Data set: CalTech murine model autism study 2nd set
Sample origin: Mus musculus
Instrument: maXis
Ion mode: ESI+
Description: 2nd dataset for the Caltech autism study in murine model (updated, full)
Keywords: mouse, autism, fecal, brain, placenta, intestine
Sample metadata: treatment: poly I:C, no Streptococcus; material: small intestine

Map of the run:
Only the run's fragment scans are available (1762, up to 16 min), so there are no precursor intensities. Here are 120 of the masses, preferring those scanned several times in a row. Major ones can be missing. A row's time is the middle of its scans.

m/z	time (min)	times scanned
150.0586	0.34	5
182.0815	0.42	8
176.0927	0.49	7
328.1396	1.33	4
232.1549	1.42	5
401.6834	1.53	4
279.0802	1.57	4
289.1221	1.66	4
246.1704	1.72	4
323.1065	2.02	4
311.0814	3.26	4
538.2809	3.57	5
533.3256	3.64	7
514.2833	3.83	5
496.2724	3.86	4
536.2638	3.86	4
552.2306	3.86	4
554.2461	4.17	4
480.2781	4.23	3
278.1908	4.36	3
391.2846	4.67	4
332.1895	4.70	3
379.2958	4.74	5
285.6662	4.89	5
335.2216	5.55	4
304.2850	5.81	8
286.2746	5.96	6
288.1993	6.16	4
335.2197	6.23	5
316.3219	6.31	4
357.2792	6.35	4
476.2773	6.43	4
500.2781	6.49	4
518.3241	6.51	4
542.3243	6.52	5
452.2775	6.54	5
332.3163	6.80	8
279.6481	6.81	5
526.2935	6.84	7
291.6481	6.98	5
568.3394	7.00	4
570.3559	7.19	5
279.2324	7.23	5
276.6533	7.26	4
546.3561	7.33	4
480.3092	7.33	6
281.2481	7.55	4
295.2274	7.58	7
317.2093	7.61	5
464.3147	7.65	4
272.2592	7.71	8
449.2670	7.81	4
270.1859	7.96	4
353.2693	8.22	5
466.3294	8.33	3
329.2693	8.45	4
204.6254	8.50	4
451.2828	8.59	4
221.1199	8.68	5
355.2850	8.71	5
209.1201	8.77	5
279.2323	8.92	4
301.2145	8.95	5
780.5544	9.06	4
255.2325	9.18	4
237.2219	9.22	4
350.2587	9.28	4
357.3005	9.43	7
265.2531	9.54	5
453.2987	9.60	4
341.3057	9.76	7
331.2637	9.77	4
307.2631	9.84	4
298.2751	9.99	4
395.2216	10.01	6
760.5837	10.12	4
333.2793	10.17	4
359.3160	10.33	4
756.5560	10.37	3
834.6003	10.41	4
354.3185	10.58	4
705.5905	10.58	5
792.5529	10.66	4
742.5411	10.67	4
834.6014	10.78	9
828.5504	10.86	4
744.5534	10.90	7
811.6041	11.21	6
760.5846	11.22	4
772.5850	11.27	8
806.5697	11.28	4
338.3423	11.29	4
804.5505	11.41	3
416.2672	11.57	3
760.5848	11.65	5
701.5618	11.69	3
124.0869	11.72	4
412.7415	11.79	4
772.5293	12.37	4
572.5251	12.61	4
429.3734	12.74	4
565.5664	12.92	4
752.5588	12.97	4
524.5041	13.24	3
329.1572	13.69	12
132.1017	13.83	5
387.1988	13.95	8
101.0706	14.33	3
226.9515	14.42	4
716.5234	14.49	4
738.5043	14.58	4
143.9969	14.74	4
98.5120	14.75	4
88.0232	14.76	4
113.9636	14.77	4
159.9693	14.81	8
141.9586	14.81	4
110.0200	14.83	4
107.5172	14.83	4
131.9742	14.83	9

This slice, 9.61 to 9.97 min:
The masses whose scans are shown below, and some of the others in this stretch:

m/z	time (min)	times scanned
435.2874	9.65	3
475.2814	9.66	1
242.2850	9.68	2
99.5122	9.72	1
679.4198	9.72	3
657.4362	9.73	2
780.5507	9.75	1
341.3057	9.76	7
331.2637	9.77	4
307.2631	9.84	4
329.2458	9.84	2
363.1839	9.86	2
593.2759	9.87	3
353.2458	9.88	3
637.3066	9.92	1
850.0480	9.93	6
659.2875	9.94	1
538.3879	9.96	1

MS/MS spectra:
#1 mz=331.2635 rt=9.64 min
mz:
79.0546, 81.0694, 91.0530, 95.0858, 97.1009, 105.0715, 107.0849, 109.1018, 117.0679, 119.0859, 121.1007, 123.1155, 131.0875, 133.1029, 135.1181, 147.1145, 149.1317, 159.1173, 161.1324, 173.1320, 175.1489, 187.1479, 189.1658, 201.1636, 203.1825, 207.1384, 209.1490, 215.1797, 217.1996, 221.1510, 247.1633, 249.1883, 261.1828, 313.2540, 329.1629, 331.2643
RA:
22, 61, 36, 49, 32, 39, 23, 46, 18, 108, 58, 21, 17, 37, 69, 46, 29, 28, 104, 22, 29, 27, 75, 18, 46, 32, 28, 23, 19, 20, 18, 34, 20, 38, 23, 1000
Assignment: Likely formula C22H34O2 ([M+H]+, ion C22H35O2+).

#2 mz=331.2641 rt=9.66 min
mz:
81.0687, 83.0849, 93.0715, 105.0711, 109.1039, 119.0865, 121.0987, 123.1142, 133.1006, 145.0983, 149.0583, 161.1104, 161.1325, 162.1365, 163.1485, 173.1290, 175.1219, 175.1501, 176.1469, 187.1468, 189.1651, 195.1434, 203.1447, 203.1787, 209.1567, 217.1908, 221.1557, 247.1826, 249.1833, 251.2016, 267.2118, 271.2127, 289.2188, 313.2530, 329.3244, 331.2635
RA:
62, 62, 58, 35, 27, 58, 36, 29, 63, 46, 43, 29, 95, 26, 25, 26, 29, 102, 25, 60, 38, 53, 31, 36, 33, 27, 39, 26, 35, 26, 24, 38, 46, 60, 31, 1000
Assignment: Mass differences fit H2O to 313.2530. The ion is C22H35O2+.

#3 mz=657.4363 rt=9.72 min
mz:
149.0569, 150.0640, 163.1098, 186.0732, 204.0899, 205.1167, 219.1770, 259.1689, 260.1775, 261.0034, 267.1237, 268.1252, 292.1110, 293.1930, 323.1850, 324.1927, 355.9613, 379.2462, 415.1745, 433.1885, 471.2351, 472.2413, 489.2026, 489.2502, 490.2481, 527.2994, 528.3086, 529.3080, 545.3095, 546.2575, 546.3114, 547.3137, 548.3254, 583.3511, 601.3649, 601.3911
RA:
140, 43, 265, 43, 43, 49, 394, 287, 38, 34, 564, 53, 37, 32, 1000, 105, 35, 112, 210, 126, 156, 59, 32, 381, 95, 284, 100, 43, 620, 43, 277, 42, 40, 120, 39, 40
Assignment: Tentatively CC(C)(C)c1cc(CCC(=O)OCC(CO)(CO)COC(=O)CCc2cc(C(C)(C)C)c(O)c(C(C)(C)C)c2)cc(C(C)(C)C)c1O or a related isomer (C39H60O8, [M+H]+). Likely class: Benzene and substituted derivatives.
Chance of each structure for C39H60O8 [M+H]+:
- 0.35 CC(C)(C)c1cc(CCC(=O)OCC(CO)(CO)COC(=O)CCc2cc(C(C)(C)C)c(O)c(C(C)(C)C)c2)cc(C(C)(C)C)c1O
- 0.04 CC(C)(C)c1cc(CCC(=O)OCC(C)(COC(=O)CCc2cc(C(C)(C)C)c(O)c(C(C)(C)C)c2)C(O)O)cc(C(C)(C)C)c1O
- 0.61 none of these

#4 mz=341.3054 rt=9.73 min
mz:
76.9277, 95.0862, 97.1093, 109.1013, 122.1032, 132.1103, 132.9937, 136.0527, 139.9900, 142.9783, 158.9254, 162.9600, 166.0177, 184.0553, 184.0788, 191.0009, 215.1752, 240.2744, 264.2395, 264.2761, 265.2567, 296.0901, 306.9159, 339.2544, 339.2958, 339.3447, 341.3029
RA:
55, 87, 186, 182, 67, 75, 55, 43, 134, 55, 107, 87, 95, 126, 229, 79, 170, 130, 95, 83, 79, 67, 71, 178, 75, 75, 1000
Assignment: By mass alone: 109.1013 C8H13+, 95.0862 C7H11+. No formula scored well. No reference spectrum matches.

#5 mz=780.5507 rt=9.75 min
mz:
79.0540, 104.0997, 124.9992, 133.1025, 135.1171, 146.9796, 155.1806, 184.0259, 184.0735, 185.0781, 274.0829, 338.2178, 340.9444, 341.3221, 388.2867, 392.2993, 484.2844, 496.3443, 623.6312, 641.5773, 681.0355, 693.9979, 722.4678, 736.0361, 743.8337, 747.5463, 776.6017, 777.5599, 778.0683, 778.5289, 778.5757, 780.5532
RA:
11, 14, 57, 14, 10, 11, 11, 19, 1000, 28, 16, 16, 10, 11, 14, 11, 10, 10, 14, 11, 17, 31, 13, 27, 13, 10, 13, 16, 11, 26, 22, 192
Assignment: The ion is C42H80NNaO8P+. Likely class: Glycerophospholipids. Another ion of the same compound would help confirm this.

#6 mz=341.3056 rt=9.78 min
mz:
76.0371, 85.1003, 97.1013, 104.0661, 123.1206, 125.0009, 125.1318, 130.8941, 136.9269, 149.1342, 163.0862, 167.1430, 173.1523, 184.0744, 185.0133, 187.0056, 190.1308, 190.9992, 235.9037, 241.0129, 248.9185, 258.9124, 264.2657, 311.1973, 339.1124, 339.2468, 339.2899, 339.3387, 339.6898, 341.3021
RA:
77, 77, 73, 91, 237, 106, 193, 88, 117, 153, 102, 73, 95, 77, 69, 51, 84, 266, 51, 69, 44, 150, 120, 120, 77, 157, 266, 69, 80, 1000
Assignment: By mass alone: 167.1430 C11H19O+, 97.1013 C7H13+. No formula scored well. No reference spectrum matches.

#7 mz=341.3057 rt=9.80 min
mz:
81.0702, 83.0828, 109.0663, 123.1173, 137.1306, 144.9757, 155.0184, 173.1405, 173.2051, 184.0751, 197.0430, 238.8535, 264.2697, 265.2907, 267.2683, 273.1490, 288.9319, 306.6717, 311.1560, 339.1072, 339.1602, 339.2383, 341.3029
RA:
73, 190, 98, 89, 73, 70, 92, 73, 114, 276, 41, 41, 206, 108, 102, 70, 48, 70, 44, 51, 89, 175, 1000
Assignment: By mass alone: 123.1173 C9H15+, 81.0702 C6H9+. No formula scored well. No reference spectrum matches.

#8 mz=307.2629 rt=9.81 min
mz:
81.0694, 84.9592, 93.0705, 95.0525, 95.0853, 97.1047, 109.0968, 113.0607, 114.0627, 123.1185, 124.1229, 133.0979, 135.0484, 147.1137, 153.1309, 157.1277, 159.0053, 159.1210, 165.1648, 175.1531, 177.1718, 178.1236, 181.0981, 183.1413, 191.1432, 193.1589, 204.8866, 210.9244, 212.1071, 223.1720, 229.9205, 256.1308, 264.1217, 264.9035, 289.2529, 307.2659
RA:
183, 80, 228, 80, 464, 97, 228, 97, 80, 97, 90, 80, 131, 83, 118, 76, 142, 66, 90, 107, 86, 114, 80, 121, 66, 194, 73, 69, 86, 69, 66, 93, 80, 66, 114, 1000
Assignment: Mass differences fit H2O to 289.2529. By mass alone: 95.0853 C7H11+, 93.0705 C7H9+, 81.0694 C6H9+. No formula scored well. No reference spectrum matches.

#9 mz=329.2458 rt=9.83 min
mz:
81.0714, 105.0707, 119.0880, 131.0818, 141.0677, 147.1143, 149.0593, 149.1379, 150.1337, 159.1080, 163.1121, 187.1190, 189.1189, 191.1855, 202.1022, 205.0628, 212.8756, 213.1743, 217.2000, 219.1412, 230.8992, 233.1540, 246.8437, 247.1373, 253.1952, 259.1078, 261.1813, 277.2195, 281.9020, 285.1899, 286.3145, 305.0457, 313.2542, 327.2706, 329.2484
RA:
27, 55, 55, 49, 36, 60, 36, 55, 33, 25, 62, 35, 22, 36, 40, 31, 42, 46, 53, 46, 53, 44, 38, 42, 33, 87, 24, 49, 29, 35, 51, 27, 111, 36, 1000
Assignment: By mass alone: 163.1121 C11H15O+. No formula scored well. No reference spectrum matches.

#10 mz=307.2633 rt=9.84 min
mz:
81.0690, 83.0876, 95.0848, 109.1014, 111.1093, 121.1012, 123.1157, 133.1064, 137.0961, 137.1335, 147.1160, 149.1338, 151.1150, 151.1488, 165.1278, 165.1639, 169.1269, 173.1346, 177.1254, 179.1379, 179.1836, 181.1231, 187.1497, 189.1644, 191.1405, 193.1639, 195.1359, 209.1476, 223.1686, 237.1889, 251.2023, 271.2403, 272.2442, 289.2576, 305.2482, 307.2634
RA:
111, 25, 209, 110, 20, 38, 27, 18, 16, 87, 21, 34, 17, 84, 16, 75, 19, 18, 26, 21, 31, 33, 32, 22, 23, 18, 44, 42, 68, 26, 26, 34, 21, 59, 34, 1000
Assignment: The ion is C20H35O2+. A better scan would help confirm this.

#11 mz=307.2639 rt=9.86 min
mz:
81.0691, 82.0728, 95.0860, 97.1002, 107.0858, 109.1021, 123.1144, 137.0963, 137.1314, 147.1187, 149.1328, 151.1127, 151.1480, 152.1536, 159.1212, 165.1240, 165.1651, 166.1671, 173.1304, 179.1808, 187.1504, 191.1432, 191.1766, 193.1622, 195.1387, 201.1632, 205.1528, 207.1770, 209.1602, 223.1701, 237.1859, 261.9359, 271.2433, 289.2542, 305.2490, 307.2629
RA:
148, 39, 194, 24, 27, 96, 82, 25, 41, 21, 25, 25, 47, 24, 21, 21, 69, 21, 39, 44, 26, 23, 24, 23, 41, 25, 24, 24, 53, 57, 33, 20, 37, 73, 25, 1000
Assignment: Mass differences fit H2O to 289.2542, 2 H2O to 271.2433. The ion is C20H35O2+. A better scan would help confirm this.

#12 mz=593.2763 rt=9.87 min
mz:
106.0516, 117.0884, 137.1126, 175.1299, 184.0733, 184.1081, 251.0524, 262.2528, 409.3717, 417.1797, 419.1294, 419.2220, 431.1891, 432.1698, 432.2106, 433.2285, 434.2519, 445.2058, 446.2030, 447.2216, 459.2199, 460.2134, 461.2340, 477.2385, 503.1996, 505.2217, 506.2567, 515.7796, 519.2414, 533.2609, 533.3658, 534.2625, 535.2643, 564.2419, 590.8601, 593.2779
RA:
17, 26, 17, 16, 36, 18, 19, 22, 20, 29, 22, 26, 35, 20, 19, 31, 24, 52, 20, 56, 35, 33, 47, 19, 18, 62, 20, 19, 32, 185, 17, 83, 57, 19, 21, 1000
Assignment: Mass differences fit C5H8O4 to 461.2340. Ion formula probably C35H37N4O5+.

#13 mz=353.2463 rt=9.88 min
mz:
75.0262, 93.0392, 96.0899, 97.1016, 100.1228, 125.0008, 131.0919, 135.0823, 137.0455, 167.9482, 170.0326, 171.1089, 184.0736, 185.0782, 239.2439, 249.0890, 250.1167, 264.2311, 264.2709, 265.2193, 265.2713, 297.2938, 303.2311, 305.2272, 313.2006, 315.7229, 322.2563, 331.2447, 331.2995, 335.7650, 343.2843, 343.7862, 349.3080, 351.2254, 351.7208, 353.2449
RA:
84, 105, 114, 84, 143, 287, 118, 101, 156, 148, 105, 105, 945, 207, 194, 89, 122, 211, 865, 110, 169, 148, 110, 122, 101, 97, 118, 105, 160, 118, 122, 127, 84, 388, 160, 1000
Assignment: By mass alone: 137.0455 C5H5N4O+, 97.1016 C7H13+. No formula scored well. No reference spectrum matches.

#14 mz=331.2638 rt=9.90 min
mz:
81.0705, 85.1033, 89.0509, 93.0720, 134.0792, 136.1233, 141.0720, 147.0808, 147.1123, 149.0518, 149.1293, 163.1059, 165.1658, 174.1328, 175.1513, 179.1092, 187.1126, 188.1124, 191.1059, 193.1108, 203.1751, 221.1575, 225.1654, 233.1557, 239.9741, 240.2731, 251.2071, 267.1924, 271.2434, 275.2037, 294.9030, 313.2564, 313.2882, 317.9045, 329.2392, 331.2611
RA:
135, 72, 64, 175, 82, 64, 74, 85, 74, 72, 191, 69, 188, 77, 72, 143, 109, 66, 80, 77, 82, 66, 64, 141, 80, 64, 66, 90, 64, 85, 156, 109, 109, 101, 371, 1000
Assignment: Mass differences fit C2H4O2 to 271.2434. By mass alone: 81.0705 C6H9+. No formula scored well. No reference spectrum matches.

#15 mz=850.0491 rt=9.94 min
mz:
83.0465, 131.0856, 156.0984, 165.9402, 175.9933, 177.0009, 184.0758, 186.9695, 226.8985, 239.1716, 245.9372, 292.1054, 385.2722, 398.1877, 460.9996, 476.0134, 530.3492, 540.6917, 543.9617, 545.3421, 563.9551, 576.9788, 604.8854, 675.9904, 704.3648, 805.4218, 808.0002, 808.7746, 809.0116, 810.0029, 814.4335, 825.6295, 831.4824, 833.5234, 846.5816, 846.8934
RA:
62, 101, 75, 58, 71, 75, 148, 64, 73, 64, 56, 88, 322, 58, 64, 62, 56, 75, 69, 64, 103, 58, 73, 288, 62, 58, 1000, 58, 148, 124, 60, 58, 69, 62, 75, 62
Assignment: Mass differences fit C3H6 to 808.0002. By mass alone: 131.0856 C10H11+. No formula scored well. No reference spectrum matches.

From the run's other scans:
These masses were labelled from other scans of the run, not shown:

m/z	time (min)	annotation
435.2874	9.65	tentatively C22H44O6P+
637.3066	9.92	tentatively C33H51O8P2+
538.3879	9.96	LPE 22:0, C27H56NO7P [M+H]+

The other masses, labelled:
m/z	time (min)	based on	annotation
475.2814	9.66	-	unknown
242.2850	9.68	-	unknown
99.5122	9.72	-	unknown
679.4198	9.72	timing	probably [M+Na]+ of the molecule that gives 657.4362 (C39H60O8), usually a lab contaminant
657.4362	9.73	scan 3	tentatively CC(C)(C)c1cc(CCC(=O)OCC(CO)(CO)COC(=O)CCc2cc(C(C)(C)C)c(O)c(C(C)(C)C)c2)cc(C(C)(C)C)c1O or an isomer, C39H60O8 [M+H]+, usually a lab contaminant
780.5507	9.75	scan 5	probably C42H80NNaO8P+
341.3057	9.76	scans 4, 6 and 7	unknown
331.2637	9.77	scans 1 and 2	probably C22H34O2 [M+H]+
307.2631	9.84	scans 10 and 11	probably C20H35O2+
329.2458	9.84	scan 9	unknown
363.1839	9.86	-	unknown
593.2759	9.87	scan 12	tentatively C35H37N4O5+
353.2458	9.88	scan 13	unknown
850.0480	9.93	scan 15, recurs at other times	unknown (perhaps background, or a peak's tail)
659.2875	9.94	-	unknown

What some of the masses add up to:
- At 9.73 min, 2 masses probably come from one molecule, tentatively CC(C)(C)c1cc(CCC(=O)OCC(CO)(CO)COC(=O)CCc2cc(C(C)(C)C)c(O)c(C(C)(C)C)c2)cc(C(C)(C)C)c1O or an isomer (C39H60O8), usually a lab contaminant: 657.4362 [M+H]+ and 679.4198 [M+Na]+.